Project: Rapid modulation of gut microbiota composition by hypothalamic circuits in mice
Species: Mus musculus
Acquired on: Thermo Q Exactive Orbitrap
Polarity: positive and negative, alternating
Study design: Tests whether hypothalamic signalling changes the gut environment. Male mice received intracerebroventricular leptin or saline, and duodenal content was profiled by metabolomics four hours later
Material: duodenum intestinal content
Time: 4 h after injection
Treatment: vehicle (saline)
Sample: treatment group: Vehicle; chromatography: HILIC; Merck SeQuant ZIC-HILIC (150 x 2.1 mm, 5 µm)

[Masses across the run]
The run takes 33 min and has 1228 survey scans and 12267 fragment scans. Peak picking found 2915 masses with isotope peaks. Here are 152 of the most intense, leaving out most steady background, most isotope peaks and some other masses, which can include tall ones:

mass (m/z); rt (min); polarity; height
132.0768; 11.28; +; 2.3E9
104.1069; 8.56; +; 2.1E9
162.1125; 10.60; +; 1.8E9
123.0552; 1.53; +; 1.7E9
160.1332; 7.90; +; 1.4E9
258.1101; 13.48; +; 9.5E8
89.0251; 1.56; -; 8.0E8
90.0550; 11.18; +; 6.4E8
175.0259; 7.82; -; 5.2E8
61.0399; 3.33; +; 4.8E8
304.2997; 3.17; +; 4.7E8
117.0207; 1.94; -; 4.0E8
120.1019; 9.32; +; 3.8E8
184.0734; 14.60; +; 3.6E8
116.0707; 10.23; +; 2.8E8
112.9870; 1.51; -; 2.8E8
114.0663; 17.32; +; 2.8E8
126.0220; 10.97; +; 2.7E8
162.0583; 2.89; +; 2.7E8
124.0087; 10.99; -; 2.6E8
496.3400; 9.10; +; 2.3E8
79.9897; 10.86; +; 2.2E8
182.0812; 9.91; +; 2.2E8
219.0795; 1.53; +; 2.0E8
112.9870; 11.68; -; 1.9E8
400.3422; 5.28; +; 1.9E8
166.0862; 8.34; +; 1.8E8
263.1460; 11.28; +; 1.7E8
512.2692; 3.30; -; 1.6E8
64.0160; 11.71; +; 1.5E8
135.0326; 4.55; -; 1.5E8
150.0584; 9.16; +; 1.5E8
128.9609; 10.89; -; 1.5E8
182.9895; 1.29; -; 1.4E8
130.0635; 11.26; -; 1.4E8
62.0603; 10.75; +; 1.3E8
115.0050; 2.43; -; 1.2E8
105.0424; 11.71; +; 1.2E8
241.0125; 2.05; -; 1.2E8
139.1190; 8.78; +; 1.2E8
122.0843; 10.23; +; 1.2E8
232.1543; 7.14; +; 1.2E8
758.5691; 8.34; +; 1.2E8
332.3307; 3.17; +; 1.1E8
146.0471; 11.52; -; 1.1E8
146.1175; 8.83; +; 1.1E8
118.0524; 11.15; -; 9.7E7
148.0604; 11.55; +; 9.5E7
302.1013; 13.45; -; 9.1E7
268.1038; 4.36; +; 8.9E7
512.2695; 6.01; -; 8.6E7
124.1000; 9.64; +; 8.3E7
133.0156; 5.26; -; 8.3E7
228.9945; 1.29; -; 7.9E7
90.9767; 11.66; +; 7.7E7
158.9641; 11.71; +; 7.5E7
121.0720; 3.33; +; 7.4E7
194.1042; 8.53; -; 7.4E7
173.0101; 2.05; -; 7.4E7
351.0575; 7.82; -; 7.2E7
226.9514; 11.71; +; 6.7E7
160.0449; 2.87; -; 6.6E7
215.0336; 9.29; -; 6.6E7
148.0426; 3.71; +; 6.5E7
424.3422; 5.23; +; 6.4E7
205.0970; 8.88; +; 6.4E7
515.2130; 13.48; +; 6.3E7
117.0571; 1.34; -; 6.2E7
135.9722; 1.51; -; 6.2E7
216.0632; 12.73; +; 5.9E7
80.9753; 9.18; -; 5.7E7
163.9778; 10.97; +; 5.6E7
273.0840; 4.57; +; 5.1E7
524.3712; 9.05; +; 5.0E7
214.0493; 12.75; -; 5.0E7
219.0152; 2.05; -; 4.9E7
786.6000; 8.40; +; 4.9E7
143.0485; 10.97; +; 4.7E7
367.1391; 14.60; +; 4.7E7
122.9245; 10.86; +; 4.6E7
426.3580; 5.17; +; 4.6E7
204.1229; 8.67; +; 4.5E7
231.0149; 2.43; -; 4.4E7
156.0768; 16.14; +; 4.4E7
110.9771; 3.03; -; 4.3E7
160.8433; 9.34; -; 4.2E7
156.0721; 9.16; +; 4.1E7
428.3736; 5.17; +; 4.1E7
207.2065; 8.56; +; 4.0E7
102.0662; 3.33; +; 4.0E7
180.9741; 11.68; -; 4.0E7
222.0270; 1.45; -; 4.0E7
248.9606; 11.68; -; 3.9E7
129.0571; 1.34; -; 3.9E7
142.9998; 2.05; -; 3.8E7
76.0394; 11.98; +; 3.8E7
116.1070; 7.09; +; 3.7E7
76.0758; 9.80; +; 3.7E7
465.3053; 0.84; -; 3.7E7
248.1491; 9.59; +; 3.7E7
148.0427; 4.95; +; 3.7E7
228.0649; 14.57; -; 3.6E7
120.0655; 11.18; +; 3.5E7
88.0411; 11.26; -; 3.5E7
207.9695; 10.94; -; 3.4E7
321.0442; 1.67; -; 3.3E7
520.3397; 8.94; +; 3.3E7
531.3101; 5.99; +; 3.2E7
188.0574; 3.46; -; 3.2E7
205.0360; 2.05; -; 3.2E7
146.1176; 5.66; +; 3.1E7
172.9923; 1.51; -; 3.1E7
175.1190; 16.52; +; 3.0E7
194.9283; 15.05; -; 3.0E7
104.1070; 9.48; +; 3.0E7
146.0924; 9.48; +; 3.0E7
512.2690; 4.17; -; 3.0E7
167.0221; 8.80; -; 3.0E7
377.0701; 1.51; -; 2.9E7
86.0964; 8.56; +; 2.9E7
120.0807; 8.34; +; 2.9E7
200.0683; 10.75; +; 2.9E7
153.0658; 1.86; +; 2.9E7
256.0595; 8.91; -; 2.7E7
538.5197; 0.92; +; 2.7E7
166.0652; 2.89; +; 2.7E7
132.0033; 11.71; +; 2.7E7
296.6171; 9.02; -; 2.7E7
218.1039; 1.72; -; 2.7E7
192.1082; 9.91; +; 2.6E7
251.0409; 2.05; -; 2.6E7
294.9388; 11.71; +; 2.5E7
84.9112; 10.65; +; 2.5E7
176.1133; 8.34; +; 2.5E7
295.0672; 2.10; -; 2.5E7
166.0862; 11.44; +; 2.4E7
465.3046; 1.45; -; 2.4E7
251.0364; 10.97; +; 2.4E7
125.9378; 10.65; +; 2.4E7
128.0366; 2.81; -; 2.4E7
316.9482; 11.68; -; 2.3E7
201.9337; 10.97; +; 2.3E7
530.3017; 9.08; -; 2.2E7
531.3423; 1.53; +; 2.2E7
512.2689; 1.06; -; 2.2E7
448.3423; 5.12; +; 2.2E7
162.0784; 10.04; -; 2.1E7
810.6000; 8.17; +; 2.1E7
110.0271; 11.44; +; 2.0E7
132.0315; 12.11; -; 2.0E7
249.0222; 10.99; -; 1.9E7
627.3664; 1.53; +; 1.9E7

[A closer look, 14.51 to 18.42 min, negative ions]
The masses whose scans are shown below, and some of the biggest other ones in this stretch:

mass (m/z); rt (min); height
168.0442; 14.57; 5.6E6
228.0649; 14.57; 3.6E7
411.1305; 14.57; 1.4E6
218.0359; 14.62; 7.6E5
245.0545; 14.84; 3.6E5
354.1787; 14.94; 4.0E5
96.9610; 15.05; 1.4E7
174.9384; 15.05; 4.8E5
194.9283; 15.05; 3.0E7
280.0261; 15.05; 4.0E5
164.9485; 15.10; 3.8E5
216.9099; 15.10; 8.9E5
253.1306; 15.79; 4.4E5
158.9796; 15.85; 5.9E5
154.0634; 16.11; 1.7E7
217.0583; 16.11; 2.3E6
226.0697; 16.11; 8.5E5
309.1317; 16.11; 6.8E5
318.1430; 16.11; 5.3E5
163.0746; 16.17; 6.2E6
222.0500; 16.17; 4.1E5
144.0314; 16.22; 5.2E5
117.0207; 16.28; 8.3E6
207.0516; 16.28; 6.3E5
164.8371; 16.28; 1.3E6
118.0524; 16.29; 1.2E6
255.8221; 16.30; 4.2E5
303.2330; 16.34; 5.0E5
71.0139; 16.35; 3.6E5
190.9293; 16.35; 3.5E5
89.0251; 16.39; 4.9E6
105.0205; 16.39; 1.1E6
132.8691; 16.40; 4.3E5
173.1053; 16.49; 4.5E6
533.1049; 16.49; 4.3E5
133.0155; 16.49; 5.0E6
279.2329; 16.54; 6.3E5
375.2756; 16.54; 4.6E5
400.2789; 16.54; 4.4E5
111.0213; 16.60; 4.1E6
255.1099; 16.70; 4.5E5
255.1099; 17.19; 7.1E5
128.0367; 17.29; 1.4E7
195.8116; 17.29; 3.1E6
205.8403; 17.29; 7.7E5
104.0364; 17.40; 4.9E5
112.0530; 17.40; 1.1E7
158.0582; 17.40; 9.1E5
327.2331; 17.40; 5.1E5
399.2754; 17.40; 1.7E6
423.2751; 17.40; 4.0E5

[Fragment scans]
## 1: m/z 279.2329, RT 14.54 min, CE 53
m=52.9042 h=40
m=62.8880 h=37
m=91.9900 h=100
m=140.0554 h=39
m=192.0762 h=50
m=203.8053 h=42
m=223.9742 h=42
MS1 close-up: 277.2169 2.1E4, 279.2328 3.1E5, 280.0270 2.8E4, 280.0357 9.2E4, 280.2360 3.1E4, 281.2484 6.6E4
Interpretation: Tentative composition C18H31O2-. Some main peaks are unassigned, so the spectrum may be mixed.

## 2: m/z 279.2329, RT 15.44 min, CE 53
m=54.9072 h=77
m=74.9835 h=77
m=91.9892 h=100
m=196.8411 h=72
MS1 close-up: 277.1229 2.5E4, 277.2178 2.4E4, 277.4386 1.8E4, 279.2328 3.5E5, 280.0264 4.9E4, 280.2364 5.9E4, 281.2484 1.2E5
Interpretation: Tentative composition C18H31O2-. Some main peaks are unassigned, so the spectrum may be mixed.

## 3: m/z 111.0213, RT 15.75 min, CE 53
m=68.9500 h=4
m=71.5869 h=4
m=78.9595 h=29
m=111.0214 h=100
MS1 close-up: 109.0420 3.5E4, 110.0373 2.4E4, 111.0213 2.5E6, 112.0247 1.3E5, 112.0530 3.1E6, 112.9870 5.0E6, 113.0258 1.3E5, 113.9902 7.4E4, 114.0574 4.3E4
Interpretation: Likely inorganic or metal-containing ion. A better scan would help confirm this. Estimated probability 0.78.

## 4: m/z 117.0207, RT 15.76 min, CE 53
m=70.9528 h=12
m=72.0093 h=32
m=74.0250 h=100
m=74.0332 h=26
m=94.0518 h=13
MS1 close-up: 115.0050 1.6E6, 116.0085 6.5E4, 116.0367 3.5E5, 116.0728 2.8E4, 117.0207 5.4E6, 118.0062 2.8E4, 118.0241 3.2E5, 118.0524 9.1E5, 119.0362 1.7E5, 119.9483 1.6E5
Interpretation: No formula scored well. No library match.

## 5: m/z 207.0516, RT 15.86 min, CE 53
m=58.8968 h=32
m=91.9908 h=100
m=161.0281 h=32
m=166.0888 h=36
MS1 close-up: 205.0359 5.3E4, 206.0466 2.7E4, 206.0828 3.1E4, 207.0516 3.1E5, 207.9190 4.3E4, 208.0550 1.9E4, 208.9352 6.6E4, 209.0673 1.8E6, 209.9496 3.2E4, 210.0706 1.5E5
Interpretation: Tentative composition C7H11O7-. A better scan would help confirm this. Estimated probability 0.89.

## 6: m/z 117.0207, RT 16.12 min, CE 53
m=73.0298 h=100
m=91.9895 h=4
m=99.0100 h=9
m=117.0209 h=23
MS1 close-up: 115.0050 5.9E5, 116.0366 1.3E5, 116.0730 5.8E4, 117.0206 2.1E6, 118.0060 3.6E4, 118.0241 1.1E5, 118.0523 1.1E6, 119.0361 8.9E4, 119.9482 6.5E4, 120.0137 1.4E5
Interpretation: Neutral losses: CO2 to 73.0298. Low-mass fragments fit 73.0298 C3H5O2-. No formula scored well. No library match.

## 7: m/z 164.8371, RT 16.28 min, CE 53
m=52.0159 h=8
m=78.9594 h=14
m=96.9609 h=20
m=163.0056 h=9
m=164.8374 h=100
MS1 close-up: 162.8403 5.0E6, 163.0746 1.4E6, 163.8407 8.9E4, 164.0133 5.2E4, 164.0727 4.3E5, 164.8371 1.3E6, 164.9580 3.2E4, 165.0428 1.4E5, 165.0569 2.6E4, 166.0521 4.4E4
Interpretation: Likely inorganic or metal-containing ion. A better scan would help confirm this. Estimated probability 0.78.

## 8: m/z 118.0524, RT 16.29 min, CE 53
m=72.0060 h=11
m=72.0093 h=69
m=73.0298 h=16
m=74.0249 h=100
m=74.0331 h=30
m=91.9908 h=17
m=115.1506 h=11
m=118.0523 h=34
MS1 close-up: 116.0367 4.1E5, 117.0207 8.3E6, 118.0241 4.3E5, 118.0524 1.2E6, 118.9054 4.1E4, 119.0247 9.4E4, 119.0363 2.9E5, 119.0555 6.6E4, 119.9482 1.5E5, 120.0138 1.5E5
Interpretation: Neutral losses: CH3NO to 73.0298. Low-mass fragments fit 74.0249 C2H4NO2-, 73.0298 C3H5O2-, 72.0093 C2H2NO2-. No formula scored well. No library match.

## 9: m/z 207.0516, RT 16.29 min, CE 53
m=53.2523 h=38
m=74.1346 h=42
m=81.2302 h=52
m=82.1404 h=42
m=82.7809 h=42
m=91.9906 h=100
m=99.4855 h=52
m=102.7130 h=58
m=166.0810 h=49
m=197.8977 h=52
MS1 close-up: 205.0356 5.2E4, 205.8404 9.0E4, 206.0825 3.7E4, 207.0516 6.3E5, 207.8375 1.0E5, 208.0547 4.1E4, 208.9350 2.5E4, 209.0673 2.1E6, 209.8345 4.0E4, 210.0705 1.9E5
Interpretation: Ion formula C7H11O7-; adduct and structure open. A better scan would help confirm this. Some main peaks are unassigned, so the spectrum may be mixed.

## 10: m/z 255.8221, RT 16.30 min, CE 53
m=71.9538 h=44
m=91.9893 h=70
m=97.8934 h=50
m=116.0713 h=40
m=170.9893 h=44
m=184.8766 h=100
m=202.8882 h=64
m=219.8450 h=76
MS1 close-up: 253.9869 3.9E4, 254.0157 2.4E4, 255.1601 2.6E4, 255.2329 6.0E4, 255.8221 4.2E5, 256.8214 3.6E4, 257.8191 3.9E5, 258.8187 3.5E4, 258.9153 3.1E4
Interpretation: Likely inorganic or metal-containing ion. Estimated probability 0.80.

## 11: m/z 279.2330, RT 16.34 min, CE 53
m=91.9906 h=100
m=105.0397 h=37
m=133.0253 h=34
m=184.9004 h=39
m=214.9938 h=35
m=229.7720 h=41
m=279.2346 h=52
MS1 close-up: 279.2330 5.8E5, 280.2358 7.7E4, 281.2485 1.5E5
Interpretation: Tentative composition C18H31O2-. Some main peaks are unassigned, so the spectrum may be mixed.

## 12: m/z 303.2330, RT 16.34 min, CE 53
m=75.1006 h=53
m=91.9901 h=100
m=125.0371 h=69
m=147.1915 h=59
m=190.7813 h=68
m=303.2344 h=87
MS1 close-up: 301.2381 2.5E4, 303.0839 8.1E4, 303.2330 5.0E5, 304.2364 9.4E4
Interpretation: Tentative composition C20H31O2-. Some main peaks are unassigned, so the spectrum may be mixed.

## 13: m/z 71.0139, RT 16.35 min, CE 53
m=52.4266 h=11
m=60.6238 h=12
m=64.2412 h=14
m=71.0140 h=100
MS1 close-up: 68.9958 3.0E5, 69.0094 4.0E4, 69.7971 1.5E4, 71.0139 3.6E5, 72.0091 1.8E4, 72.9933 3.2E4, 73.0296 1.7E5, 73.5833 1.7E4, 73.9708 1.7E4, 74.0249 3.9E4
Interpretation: Ion formula C3H3O2-; adduct and structure open. A better scan would help confirm this.

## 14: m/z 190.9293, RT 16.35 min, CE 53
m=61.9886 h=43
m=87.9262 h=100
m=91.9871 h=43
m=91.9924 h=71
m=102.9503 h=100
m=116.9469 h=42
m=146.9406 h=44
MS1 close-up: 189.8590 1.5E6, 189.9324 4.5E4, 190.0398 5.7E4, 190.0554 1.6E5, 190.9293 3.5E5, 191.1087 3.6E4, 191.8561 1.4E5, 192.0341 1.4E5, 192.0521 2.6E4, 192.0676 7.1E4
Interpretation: Likely inorganic or metal-containing ion. Estimated probability 0.80.

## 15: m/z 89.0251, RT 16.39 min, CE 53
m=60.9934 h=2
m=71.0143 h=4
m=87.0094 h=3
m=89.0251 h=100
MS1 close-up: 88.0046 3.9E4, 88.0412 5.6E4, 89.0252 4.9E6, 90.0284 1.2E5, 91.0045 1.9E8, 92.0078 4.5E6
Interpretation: C3H5O3-; most likely C3H6O3 as [M-H]-. No structure assigned. Estimated probability 0.90.
Annotated peaks:
  89.0251: C3H5O3- precursor
  71.0143: C3H3O2-
  60.9934: CHO3-
Chance of each structure for C3H6O3 [M-H]-:
  7% Lactic acid, CC(O)C(=O)O
  7% Dihydroxyacetone, O=C(CO)CO
  5% Glyceraldehyde, O=CC(O)CO
  4% 3,3-dihydroxypropanal, O=CCC(O)O
  4% prop-2-ene-1,1,2-triol, C=C(O)C(O)O
  73% none of these

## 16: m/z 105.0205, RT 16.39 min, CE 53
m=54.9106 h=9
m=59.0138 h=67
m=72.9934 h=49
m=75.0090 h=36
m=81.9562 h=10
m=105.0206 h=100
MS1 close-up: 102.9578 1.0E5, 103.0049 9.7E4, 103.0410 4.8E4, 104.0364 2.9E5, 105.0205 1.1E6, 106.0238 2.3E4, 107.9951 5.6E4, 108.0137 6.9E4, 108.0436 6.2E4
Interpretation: Neutral losses: CH2O to 75.0090, CH4O to 72.9934. Low-mass fragments fit 75.0090 C2H3O3-, 72.9934 C2HO3-, 59.0138 C2H3O2-. No formula scored well. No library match.

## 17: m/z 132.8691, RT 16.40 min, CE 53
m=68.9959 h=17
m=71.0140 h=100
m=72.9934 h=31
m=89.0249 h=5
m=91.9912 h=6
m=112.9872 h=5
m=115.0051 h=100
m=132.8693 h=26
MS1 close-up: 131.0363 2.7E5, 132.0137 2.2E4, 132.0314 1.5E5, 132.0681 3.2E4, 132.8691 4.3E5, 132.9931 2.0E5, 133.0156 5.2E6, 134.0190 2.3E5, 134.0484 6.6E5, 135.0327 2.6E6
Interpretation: No formula scored well. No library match. The spectrum may be mixed.

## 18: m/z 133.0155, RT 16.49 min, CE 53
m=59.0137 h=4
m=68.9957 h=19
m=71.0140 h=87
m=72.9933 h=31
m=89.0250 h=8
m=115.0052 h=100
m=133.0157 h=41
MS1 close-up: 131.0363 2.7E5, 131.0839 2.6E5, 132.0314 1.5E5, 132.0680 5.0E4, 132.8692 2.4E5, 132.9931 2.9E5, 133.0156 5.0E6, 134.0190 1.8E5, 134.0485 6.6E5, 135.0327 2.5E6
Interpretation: Tentative composition C5HN4O-. A better scan would help confirm this.

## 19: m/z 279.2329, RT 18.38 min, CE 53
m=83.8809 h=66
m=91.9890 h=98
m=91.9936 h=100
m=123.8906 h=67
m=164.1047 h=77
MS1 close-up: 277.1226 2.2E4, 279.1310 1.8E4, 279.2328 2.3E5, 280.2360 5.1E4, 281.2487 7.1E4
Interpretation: Tentative composition C18H31O2-. Some main peaks are unassigned, so the spectrum may be mixed.

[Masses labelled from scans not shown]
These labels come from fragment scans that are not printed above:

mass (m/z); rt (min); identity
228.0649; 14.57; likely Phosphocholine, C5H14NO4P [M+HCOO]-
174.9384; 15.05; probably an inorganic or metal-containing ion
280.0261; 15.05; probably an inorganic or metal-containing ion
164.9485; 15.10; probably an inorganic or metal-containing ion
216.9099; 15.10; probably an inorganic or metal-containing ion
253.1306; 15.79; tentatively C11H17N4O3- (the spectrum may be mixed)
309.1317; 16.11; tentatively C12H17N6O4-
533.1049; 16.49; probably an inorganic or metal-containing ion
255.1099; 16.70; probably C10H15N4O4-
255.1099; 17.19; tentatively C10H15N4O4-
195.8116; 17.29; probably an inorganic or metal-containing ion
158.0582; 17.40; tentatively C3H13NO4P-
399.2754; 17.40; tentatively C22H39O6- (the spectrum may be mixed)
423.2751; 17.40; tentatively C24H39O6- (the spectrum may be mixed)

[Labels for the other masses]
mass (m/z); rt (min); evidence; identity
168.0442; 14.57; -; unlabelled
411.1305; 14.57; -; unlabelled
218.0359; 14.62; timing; probably [M+Cl]- of the molecule that gives 228.0649 (likely Phosphocholine)
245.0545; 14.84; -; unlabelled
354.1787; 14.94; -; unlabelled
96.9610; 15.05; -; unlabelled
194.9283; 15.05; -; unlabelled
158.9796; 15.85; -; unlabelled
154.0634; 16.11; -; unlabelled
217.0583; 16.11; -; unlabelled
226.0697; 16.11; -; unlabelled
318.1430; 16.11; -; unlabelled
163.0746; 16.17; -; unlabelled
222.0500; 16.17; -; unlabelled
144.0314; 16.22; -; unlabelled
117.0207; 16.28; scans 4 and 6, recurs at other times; unlabelled (perhaps background, or a peak's tail)
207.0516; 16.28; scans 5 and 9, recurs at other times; tentatively C7H11O7- (perhaps background, or a peak's tail)
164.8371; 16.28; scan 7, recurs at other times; probably an inorganic or metal-containing ion (perhaps background, or a peak's tail)
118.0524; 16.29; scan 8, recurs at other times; unlabelled (perhaps background, or a peak's tail)
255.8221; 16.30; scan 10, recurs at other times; probably an inorganic or metal-containing ion (perhaps background, or a peak's tail)
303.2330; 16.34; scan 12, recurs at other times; tentatively C20H31O2- (the spectrum may be mixed) (perhaps background, or a peak's tail)
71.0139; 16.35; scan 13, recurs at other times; probably C3H3O2- (perhaps background, or a peak's tail)
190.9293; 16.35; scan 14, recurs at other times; probably an inorganic or metal-containing ion (perhaps background, or a peak's tail)
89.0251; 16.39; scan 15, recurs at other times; probably C3H6O3 [M-H]- (perhaps background, or a peak's tail)
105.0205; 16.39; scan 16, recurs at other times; unlabelled (perhaps background, or a peak's tail)
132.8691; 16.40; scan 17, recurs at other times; unlabelled (perhaps background, or a peak's tail)
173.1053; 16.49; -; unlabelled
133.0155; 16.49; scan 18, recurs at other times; tentatively C5HN4O- (perhaps background, or a peak's tail)
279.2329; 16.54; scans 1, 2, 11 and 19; tentatively C18H31O2- (the spectrum may be mixed)
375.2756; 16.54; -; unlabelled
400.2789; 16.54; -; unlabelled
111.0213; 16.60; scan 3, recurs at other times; probably an inorganic or metal-containing ion (perhaps background, or a peak's tail)
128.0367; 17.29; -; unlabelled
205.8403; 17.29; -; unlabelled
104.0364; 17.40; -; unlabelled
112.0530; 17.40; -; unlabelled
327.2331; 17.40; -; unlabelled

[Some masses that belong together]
- At 14.57 min, 2 masses probably come from one molecule, likely Phosphocholine (C5H14NO4P): 228.0649 [M+HCOO]- and 218.0359 [M+Cl]-.